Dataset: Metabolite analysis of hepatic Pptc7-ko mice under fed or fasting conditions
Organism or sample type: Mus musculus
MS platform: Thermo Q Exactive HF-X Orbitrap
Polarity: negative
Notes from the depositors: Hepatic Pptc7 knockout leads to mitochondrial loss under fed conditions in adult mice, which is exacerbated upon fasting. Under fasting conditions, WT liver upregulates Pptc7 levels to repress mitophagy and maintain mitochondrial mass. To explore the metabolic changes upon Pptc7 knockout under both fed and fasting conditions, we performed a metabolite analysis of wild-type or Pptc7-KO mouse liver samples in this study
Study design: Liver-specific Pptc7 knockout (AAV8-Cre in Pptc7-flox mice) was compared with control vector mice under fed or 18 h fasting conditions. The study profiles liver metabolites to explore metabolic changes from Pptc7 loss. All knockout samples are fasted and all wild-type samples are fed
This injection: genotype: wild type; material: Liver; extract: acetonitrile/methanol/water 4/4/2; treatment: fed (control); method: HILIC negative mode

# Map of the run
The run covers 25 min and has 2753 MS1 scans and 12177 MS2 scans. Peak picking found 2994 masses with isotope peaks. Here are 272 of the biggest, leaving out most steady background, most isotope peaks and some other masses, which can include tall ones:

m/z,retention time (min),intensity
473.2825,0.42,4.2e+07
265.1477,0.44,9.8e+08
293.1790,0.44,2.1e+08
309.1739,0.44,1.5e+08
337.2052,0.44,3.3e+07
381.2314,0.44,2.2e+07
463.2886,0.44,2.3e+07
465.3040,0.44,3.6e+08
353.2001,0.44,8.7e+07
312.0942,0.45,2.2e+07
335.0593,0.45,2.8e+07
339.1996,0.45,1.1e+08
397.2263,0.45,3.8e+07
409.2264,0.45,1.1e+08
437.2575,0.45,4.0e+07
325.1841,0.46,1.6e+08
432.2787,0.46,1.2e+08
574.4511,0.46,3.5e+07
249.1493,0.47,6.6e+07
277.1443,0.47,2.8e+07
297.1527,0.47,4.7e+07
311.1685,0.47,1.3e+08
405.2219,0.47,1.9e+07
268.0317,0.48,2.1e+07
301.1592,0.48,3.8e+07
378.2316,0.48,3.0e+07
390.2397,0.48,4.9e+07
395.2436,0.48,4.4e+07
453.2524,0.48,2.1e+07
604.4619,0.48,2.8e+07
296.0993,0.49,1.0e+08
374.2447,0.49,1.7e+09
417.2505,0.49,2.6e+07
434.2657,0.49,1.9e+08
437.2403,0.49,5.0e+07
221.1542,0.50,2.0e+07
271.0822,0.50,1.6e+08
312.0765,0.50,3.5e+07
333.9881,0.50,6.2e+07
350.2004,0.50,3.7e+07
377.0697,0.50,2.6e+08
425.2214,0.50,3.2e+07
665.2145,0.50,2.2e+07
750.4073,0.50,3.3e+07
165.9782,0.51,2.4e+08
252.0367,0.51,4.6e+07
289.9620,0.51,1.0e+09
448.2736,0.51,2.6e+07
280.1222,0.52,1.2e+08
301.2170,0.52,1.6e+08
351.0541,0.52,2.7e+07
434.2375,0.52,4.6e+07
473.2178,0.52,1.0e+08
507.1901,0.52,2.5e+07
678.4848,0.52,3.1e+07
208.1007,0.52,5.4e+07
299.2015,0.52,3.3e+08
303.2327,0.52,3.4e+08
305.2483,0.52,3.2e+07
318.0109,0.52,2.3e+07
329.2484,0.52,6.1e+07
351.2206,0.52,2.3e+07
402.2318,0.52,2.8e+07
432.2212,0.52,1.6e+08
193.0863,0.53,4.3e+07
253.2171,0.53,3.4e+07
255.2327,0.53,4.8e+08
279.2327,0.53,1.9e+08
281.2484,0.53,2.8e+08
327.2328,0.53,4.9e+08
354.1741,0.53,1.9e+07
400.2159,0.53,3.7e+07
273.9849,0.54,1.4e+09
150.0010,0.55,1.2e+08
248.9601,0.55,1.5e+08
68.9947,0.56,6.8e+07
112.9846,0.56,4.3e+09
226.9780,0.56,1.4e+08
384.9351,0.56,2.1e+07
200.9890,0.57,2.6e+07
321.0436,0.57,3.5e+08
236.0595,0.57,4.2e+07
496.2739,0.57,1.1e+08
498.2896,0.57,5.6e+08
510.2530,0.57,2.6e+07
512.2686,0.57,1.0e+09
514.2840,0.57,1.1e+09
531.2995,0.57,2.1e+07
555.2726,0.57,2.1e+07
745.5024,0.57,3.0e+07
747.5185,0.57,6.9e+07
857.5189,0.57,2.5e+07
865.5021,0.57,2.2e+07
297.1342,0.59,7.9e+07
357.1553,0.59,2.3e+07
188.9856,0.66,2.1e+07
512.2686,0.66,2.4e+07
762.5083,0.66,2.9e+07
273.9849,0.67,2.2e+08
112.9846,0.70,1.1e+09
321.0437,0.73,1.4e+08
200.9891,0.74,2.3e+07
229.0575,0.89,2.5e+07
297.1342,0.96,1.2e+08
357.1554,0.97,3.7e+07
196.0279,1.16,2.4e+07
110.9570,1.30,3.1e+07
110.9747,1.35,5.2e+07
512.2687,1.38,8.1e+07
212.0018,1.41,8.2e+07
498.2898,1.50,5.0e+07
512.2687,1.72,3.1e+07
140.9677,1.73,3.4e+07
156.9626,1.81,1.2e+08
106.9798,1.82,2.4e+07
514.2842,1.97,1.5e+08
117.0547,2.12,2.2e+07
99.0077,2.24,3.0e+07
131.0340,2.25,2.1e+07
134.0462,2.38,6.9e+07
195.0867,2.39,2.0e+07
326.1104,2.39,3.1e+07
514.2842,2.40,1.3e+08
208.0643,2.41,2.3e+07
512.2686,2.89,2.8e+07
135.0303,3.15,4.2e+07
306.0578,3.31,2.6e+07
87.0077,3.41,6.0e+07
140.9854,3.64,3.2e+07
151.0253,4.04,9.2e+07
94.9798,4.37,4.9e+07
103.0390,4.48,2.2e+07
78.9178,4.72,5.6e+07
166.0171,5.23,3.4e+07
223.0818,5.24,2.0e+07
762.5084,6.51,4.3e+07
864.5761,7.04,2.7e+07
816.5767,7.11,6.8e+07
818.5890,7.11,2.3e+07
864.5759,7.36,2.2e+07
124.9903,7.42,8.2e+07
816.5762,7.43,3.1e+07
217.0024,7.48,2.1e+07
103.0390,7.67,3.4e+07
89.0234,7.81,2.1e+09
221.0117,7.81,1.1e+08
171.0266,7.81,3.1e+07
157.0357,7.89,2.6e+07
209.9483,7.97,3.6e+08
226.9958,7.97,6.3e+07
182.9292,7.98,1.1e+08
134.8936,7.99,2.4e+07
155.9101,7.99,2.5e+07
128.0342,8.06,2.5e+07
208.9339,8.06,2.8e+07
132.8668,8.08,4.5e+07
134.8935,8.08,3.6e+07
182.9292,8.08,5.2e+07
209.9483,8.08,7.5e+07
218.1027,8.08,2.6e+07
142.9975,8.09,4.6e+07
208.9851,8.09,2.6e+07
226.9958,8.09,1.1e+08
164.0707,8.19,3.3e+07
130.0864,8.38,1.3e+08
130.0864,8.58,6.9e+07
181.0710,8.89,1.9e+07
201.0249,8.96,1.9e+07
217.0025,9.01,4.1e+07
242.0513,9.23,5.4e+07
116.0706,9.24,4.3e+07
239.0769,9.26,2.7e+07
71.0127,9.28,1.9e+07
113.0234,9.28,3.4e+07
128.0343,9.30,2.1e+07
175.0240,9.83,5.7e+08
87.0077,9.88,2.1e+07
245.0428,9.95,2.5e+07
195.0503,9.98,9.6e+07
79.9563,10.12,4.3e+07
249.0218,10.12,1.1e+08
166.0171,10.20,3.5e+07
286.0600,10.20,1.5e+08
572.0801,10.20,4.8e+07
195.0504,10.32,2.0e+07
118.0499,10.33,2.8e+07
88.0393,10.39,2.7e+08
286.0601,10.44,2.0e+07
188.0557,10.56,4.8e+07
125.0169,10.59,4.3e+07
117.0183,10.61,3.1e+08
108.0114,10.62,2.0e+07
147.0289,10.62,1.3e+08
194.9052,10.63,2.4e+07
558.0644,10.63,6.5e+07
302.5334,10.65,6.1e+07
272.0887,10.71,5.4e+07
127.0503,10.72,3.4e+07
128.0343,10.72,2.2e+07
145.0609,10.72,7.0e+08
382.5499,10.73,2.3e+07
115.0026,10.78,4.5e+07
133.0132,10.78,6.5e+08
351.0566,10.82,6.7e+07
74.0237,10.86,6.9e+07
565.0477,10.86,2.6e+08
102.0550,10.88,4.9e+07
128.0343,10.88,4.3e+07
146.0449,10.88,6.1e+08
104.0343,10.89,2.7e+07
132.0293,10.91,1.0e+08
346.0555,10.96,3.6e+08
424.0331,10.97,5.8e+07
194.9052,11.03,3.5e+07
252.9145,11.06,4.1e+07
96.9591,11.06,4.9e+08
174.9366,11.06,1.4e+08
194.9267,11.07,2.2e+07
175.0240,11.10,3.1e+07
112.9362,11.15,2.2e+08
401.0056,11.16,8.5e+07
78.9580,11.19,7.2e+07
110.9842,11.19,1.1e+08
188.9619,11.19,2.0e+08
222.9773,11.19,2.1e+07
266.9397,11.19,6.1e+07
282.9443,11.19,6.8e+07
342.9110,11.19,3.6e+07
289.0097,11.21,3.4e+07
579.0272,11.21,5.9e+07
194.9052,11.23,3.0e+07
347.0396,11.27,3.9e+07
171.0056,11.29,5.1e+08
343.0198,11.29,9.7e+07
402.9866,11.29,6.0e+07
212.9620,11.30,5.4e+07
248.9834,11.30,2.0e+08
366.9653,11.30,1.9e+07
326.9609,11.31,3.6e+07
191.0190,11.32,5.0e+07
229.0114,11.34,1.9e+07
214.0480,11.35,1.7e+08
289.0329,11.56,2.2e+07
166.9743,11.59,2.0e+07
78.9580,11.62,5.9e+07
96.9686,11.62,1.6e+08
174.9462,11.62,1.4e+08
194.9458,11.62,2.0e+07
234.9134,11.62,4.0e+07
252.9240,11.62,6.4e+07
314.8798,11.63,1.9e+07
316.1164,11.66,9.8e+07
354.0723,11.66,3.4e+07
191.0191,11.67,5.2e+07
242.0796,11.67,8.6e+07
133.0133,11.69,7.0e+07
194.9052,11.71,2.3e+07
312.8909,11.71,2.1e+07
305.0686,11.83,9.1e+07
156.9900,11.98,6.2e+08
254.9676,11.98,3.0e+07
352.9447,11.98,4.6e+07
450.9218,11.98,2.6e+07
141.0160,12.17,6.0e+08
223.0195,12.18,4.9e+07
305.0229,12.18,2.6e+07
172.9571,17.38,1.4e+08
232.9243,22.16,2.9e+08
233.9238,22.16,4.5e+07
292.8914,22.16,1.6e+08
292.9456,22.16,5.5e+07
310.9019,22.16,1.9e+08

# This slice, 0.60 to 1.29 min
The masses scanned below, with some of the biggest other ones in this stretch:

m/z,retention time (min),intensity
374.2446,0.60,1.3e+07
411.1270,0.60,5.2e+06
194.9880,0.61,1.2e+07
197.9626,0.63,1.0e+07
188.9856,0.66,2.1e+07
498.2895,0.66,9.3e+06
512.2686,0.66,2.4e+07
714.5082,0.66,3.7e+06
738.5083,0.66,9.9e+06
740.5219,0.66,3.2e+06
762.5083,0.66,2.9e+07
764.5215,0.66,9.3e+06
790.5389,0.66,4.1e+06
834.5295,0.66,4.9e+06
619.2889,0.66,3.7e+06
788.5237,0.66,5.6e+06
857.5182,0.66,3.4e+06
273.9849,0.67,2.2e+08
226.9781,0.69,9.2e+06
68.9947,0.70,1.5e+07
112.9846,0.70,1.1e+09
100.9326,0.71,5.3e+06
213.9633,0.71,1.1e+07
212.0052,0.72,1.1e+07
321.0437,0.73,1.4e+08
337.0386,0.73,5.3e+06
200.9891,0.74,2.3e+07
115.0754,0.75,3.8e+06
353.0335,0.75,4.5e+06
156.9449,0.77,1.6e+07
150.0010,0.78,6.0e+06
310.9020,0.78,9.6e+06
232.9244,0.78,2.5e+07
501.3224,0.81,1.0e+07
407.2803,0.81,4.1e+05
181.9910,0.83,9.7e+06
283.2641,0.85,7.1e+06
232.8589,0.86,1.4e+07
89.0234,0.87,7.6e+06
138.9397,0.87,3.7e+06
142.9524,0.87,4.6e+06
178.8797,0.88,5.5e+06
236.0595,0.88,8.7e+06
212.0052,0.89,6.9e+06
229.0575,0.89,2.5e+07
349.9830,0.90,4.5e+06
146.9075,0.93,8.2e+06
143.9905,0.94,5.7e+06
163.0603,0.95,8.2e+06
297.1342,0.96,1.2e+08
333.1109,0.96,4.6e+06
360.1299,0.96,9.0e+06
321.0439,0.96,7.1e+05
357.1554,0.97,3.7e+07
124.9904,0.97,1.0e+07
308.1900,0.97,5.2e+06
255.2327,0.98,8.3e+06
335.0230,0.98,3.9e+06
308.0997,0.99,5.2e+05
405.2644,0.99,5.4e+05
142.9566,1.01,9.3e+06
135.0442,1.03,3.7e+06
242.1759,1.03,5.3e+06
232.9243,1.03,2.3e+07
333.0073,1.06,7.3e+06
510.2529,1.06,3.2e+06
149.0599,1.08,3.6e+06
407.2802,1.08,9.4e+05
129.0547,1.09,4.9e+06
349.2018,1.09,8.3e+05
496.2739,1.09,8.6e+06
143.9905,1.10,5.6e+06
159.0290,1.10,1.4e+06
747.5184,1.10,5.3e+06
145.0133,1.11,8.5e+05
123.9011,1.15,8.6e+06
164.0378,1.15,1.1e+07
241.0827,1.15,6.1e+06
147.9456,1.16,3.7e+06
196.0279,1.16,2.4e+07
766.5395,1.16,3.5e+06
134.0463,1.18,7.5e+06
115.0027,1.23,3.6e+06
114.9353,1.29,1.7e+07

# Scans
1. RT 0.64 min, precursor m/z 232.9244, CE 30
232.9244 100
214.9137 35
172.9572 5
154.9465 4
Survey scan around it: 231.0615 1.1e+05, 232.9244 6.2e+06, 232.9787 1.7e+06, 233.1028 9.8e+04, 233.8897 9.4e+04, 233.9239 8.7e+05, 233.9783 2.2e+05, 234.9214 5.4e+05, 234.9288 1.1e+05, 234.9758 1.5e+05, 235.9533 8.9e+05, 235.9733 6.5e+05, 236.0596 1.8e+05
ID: Likely inorganic or metal-containing ion. Confidence 0.80.

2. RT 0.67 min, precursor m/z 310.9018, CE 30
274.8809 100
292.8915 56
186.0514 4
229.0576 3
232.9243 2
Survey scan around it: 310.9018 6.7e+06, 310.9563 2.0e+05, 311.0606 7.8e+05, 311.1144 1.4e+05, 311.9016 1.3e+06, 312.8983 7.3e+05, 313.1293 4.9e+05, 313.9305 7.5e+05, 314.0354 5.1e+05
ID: Likely inorganic or metal-containing ion. Confidence 0.80.

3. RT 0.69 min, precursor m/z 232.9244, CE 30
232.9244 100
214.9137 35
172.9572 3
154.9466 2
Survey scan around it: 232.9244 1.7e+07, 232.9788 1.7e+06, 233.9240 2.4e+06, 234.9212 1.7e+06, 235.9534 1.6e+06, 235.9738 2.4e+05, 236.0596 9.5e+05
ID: Likely inorganic or metal-containing ion. Confidence 0.80.

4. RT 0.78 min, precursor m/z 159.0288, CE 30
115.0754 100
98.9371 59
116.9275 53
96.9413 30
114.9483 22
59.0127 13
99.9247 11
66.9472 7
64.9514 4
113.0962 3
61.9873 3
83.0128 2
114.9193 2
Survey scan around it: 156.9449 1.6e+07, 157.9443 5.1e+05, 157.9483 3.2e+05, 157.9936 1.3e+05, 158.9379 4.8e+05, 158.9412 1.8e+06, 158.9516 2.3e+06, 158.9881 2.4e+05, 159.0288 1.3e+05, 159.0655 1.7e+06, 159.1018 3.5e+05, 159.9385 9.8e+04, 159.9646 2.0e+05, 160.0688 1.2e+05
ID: Likely inorganic or metal-containing ion. Confidence 0.80. The spectrum may be mixed.

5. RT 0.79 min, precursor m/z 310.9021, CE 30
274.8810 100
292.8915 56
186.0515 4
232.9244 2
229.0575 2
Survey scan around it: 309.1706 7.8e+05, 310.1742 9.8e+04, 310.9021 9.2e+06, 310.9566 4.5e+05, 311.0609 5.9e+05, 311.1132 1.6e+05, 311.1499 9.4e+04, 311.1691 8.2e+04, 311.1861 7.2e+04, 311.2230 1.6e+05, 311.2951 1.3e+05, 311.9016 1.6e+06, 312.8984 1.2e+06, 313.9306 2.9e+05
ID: Likely inorganic or metal-containing ion. Confidence 0.80.

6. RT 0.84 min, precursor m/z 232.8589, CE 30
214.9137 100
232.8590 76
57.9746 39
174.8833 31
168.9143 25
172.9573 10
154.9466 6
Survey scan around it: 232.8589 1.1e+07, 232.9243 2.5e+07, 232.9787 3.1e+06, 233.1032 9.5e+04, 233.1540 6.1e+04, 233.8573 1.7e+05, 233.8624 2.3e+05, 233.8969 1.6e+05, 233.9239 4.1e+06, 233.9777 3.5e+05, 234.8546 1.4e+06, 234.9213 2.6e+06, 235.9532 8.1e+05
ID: Likely inorganic or metal-containing ion. Confidence 0.80. The spectrum may be mixed.

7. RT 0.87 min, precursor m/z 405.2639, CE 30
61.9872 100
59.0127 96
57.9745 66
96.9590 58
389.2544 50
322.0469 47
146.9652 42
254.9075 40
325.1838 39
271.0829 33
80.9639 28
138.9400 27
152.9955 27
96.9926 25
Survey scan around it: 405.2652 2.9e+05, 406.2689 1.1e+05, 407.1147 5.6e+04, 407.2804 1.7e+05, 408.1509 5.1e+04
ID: Tentative composition C24H37O5-. A better scan would help confirm this. Some main peaks are unassigned, so the spectrum may be mixed.

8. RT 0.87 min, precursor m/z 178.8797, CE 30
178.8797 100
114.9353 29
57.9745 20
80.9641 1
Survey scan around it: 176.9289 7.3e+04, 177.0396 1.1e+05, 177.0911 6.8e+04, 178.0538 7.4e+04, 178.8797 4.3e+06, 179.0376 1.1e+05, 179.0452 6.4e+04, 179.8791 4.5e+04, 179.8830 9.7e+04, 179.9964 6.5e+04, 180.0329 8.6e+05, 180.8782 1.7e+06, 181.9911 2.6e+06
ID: Likely inorganic or metal-containing ion. A better scan would help confirm this. Confidence 0.78.

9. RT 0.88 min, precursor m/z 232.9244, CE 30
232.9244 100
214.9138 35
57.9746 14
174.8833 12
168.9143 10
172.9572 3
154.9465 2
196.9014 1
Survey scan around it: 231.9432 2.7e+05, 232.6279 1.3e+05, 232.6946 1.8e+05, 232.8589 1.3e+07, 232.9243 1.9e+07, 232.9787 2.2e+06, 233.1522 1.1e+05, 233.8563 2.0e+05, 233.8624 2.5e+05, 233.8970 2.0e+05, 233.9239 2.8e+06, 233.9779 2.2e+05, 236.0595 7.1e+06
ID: Likely inorganic or metal-containing ion. Confidence 0.80.

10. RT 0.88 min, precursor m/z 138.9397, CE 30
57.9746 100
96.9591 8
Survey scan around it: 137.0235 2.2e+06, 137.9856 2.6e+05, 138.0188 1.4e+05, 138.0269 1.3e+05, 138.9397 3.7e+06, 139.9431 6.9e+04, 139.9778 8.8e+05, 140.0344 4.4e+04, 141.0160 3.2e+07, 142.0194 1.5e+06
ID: Likely inorganic or metal-containing ion. Confidence 0.65.

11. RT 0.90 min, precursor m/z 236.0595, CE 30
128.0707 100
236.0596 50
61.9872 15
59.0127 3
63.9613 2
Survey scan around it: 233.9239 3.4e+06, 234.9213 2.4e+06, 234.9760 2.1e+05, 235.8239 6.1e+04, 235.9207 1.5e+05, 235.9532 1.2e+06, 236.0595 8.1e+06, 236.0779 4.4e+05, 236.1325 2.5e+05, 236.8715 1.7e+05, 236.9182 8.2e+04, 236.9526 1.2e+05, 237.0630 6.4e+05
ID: Ion formula C8H14NO5S-; adduct and structure open. Confidence 0.96.
Peaks: 236.0596 precursor; 128.0707 C6H10NO2-

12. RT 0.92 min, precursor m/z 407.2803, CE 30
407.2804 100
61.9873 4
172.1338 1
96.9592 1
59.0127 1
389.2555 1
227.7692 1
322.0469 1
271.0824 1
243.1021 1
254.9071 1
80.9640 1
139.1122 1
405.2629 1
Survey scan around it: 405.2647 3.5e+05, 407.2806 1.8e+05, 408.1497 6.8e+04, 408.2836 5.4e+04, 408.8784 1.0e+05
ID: Not annotated.

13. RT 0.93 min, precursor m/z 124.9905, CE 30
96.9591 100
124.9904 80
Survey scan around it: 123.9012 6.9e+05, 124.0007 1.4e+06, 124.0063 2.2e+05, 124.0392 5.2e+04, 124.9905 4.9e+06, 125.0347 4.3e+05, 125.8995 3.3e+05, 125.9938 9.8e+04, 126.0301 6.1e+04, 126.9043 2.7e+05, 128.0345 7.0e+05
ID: Ion C2H5O4S-, likely [M-H]- of C2H6O4S; structure open. Confidence 0.85.
Possible structures for C2H6O4S [M-H]- (probability): Isethionic acid, O=S(=O)(O)CCO 48%; Ethyl sulfate, CCOS(=O)(=O)O 18%; not listed 34%
Peaks: 124.9904 precursor; 96.9591 HO4S- loss of C2H4

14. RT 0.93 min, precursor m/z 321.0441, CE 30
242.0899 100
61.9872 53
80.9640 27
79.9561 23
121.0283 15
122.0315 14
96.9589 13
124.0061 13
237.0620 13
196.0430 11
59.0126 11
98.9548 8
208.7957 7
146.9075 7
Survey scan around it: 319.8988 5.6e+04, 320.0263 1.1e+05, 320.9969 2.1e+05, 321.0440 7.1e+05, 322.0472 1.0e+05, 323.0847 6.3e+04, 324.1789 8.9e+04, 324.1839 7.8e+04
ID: Tentative composition C15H13O6S-. A better scan would help confirm this. Some main peaks are unassigned, so the spectrum may be mixed.

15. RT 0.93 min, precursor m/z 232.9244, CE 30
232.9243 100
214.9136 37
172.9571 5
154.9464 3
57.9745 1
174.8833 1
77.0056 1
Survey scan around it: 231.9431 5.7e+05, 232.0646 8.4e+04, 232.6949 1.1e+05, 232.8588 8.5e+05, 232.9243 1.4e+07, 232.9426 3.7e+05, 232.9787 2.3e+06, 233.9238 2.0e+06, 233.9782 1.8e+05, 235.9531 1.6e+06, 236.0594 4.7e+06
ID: Likely inorganic or metal-containing ion. Confidence 0.80.

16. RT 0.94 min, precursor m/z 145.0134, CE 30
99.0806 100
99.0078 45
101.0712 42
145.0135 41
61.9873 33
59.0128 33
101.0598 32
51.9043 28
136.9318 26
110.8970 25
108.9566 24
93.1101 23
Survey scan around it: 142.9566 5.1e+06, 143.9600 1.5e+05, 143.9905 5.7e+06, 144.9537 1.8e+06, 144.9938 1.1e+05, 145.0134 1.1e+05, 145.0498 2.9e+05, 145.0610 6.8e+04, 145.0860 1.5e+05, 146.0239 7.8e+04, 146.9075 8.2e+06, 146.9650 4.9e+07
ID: Tentative composition C5H5O5-. A better scan would help confirm this. The spectrum may be mixed.

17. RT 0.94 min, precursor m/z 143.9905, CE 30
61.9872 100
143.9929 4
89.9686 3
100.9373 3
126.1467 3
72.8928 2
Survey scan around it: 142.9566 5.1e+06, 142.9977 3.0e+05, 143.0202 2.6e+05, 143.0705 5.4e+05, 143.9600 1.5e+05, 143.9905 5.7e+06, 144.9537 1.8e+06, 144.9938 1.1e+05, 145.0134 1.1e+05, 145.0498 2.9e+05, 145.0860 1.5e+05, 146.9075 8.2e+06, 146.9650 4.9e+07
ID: Likely inorganic or metal-containing ion. Confidence 0.65.

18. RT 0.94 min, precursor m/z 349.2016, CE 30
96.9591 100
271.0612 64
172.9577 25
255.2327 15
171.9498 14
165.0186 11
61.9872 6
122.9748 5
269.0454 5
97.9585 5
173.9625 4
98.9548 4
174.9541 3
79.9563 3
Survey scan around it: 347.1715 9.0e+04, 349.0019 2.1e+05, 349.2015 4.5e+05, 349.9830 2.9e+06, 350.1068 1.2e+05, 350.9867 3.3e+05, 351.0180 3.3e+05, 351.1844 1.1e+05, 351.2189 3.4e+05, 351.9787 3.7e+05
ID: Tentative composition C20H29O5-. Some main peaks are unassigned, so the spectrum may be mixed.

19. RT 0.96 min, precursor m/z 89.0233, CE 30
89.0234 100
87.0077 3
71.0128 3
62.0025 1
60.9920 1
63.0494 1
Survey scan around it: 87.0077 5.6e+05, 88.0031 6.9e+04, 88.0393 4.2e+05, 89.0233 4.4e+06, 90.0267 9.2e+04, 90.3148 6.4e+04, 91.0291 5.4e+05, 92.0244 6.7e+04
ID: Losses from the precursor: H2O to 71.0128, C2H4 to 60.9920.

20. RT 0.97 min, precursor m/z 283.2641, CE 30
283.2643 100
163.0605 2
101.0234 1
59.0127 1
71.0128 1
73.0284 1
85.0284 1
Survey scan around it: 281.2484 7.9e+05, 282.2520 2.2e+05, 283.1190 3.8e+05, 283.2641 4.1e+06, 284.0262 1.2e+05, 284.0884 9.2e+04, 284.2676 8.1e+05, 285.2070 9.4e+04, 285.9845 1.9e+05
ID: Unassigned.

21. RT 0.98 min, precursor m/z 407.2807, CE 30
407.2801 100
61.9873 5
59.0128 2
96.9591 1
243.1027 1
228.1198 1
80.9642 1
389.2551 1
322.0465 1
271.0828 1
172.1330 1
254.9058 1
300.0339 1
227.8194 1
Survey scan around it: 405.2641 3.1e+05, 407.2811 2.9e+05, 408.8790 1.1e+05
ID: Tentative composition C24H39O5-. A better scan would help confirm this.

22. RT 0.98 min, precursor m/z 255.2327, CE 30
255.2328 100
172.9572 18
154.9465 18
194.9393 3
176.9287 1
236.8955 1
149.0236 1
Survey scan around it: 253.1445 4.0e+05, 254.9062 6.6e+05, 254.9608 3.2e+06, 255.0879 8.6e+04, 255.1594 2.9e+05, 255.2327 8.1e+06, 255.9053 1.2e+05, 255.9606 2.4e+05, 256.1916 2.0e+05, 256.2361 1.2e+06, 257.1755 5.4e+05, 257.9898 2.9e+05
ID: Ion C16H31O2-, likely [M-H]- of C16H32O2; structure open.

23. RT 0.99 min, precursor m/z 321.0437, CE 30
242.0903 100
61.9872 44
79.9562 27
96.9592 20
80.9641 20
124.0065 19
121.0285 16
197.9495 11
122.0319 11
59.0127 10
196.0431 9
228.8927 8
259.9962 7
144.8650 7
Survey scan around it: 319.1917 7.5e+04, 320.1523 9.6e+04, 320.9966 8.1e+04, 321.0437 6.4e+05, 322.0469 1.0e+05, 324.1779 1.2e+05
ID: Tentative composition C15H13O6S-. A better scan would help confirm this. Some main peaks are unassigned, so the spectrum may be mixed.

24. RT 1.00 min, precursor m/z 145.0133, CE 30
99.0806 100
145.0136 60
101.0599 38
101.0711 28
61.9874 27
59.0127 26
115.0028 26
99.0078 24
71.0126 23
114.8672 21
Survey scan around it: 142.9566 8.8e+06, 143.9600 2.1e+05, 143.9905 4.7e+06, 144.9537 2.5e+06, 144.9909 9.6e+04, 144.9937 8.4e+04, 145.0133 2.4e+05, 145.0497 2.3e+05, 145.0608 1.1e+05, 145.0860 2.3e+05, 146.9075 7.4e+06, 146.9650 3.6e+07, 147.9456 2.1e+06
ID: Ion formula C5H5O5-; adduct and structure open. The spectrum may be mixed.

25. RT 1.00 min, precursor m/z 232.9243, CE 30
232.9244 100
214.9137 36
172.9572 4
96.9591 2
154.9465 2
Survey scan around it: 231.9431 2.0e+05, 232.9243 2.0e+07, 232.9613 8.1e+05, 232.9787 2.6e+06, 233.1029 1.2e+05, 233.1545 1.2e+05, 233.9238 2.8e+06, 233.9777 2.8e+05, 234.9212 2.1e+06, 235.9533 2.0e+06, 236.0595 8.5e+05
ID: Likely inorganic or metal-containing ion. Confidence 0.80.

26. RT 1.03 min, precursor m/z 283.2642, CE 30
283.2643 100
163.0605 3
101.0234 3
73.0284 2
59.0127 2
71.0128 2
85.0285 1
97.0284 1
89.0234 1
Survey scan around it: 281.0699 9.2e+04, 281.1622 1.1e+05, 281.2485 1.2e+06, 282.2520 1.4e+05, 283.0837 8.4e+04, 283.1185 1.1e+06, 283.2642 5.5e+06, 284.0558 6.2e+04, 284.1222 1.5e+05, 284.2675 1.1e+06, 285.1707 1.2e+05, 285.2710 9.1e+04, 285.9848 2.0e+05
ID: No annotation.

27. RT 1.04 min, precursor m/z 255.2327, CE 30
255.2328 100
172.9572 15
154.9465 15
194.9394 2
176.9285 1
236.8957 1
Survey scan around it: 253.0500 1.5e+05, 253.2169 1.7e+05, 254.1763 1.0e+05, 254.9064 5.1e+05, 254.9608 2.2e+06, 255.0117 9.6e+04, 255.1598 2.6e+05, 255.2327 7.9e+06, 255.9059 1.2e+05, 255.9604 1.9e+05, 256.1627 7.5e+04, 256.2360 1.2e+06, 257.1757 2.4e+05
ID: Ion C16H31O2-, likely [M-H]- of C16H32O2; structure open.

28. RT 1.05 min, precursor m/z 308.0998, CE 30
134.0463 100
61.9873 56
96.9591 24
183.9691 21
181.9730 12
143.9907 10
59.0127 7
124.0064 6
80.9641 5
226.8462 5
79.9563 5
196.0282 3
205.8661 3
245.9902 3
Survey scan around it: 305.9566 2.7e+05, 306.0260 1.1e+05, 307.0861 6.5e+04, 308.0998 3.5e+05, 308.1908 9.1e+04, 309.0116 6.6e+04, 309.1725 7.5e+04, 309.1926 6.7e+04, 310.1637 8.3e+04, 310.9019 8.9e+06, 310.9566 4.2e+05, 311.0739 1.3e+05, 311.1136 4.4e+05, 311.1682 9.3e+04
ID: Ion formula C12H14N5O5-; adduct and structure open. A better scan would help confirm this. Confidence 0.97.
Peaks: 134.0463 C5H4N5-; 59.0127 C2H3O2-

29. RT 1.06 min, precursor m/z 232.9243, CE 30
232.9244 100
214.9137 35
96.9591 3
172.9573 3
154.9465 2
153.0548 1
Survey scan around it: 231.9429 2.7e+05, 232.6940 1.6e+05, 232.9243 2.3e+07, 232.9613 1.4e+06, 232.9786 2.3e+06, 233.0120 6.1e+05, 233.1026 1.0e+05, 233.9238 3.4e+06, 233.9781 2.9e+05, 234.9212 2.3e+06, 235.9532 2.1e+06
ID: Likely inorganic or metal-containing ion. Confidence 0.80.

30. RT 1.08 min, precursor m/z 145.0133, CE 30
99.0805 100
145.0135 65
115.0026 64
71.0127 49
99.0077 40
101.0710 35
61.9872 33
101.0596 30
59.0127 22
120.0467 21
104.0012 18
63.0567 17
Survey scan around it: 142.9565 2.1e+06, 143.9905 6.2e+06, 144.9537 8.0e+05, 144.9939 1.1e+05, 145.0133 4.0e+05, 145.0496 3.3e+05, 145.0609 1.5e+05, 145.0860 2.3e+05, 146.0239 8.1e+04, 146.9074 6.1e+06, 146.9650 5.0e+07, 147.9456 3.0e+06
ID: Ion formula C5H5O5-; adduct and structure open. The spectrum may be mixed.

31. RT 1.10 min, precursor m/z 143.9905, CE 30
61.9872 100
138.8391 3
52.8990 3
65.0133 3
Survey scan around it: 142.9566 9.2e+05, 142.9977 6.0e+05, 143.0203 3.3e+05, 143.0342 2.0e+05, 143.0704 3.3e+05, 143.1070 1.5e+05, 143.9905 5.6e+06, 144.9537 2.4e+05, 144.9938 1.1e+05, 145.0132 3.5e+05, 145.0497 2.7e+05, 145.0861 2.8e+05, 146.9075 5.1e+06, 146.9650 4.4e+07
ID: Likely inorganic or metal-containing ion. Confidence 0.65.

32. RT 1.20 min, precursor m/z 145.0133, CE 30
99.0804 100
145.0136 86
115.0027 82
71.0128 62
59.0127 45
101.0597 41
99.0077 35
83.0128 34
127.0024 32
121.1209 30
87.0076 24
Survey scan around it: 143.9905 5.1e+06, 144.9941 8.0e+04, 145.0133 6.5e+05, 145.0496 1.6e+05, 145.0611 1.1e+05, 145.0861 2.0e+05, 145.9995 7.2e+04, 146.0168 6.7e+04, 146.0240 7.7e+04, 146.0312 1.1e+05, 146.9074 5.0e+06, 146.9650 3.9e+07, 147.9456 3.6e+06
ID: Ion formula C5H5O5-; adduct and structure open. Confidence 0.91.
Peaks: 145.0136 precursor; 127.0024 C5H3O4- loss of H2O; 115.0027 C4H3O4- loss of CH2O; 99.0077 C4H3O3- loss of CH2O2; 87.0076 C3H3O3- loss of C2H2O2; 83.0128 C4H3O2- loss of CH2O3; 71.0128 C3H3O2- loss of C2H2O3; 59.0127 C2H3O2- loss of C3H2O3

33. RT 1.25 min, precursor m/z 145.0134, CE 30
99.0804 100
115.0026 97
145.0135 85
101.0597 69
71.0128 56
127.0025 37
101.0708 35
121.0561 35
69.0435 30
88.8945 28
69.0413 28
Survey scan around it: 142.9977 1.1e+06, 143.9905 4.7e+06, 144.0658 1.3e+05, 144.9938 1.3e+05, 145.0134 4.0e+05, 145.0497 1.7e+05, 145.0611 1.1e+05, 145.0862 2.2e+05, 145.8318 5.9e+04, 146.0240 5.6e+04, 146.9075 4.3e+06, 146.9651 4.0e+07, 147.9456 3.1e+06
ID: Ion formula C5H5O5-; adduct and structure open. The spectrum may be mixed.

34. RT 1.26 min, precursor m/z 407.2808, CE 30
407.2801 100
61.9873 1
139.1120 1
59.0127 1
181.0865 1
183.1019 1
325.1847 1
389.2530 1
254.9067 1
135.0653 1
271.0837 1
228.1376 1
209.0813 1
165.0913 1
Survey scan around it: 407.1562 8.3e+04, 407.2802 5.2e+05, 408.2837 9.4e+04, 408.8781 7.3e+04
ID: Tentative composition C24H39O5-. A better scan would help confirm this. Confidence 0.88.
Peaks: 407.2801 precursor; 209.0813 C11H13O4-; 183.1019 C10H15O3-; 181.0865 C10H13O3-; 165.0913 C10H13O2-; 139.1120 C9H15O-; 135.0653 C5H11O4-; 59.0127 C2H3O2-

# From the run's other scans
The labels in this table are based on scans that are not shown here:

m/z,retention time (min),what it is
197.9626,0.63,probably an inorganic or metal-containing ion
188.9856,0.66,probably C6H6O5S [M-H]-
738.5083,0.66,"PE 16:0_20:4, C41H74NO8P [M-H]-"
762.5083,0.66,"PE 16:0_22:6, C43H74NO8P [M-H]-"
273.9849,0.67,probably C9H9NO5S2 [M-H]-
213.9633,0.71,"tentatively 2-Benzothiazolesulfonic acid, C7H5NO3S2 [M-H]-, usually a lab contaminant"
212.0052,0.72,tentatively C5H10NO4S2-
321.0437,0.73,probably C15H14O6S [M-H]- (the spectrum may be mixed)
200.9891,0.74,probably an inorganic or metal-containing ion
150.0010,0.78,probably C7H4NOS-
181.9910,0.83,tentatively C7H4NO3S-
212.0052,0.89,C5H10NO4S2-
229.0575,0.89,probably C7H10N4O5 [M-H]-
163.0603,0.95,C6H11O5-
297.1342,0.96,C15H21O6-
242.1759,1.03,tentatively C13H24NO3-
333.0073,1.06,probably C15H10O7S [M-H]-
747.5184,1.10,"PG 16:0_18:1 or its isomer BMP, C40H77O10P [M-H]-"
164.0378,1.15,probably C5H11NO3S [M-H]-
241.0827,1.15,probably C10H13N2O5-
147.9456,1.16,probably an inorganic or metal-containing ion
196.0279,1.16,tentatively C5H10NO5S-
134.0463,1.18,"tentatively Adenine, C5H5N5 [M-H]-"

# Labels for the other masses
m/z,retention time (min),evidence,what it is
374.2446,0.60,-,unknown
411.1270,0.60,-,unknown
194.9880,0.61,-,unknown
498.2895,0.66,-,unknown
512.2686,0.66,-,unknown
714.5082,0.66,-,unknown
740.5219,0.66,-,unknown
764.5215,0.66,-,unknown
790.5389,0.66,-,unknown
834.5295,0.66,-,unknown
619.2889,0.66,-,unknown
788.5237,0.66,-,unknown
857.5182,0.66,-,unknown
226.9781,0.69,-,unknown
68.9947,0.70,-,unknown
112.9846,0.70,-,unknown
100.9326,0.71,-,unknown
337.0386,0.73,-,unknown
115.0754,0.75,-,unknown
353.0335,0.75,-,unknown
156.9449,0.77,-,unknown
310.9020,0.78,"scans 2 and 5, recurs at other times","probably an inorganic or metal-containing ion (perhaps background, or a peak's tail)"
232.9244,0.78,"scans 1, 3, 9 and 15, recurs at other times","probably an inorganic or metal-containing ion (perhaps background, or a peak's tail)"
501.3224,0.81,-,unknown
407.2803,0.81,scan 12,unknown
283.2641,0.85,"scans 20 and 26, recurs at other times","unknown (perhaps background, or a peak's tail)"
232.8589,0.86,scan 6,probably an inorganic or metal-containing ion
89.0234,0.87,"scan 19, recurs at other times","unknown (perhaps background, or a peak's tail)"
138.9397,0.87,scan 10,probably an inorganic or metal-containing ion
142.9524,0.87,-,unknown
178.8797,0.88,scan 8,probably an inorganic or metal-containing ion
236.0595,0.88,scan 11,C8H14NO5S-
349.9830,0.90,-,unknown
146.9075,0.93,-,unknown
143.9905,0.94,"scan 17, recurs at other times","probably an inorganic or metal-containing ion (perhaps background, or a peak's tail)"
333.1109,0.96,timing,probably [M+Cl]- of the molecule that gives 297.1342 (C15H22O6)
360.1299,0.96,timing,probably [M+NO3]- of the molecule that gives 297.1342 (C15H22O6)
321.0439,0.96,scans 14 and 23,tentatively C15H13O6S- (the spectrum may be mixed)
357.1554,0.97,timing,probably [M+CH3COO]- of the molecule that gives 297.1342 (C15H22O6)
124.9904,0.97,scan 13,probably C2H6O4S [M-H]-
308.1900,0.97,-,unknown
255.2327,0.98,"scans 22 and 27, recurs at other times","probably C16H32O2 [M-H]- (perhaps background, or a peak's tail)"
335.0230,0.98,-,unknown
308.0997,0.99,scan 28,probably C12H14N5O5-
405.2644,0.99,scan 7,tentatively C24H37O5- (the spectrum may be mixed)
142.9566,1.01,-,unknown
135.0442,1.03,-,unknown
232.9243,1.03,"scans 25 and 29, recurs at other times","probably an inorganic or metal-containing ion (perhaps background, or a peak's tail)"
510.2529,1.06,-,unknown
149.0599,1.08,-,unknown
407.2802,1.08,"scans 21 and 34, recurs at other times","tentatively C24H39O5- (perhaps background, or a peak's tail)"
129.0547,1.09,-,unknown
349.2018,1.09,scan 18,tentatively C20H29O5- (the spectrum may be mixed)
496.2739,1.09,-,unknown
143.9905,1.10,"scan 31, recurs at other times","probably an inorganic or metal-containing ion (perhaps background, or a peak's tail)"
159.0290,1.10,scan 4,probably an inorganic or metal-containing ion
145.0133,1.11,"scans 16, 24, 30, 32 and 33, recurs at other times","tentatively C5H5O5- (the spectrum may be mixed) (perhaps background, or a peak's tail)"
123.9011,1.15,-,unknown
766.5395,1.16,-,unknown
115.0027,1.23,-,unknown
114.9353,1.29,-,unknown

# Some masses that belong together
- At 0.96 min, 4 masses probably come from one molecule, C15H22O6: 297.1342 [M-H]-, 357.1554 [M+CH3COO]-, 333.1109 [M+Cl]- and 360.1299 [M+NO3]-.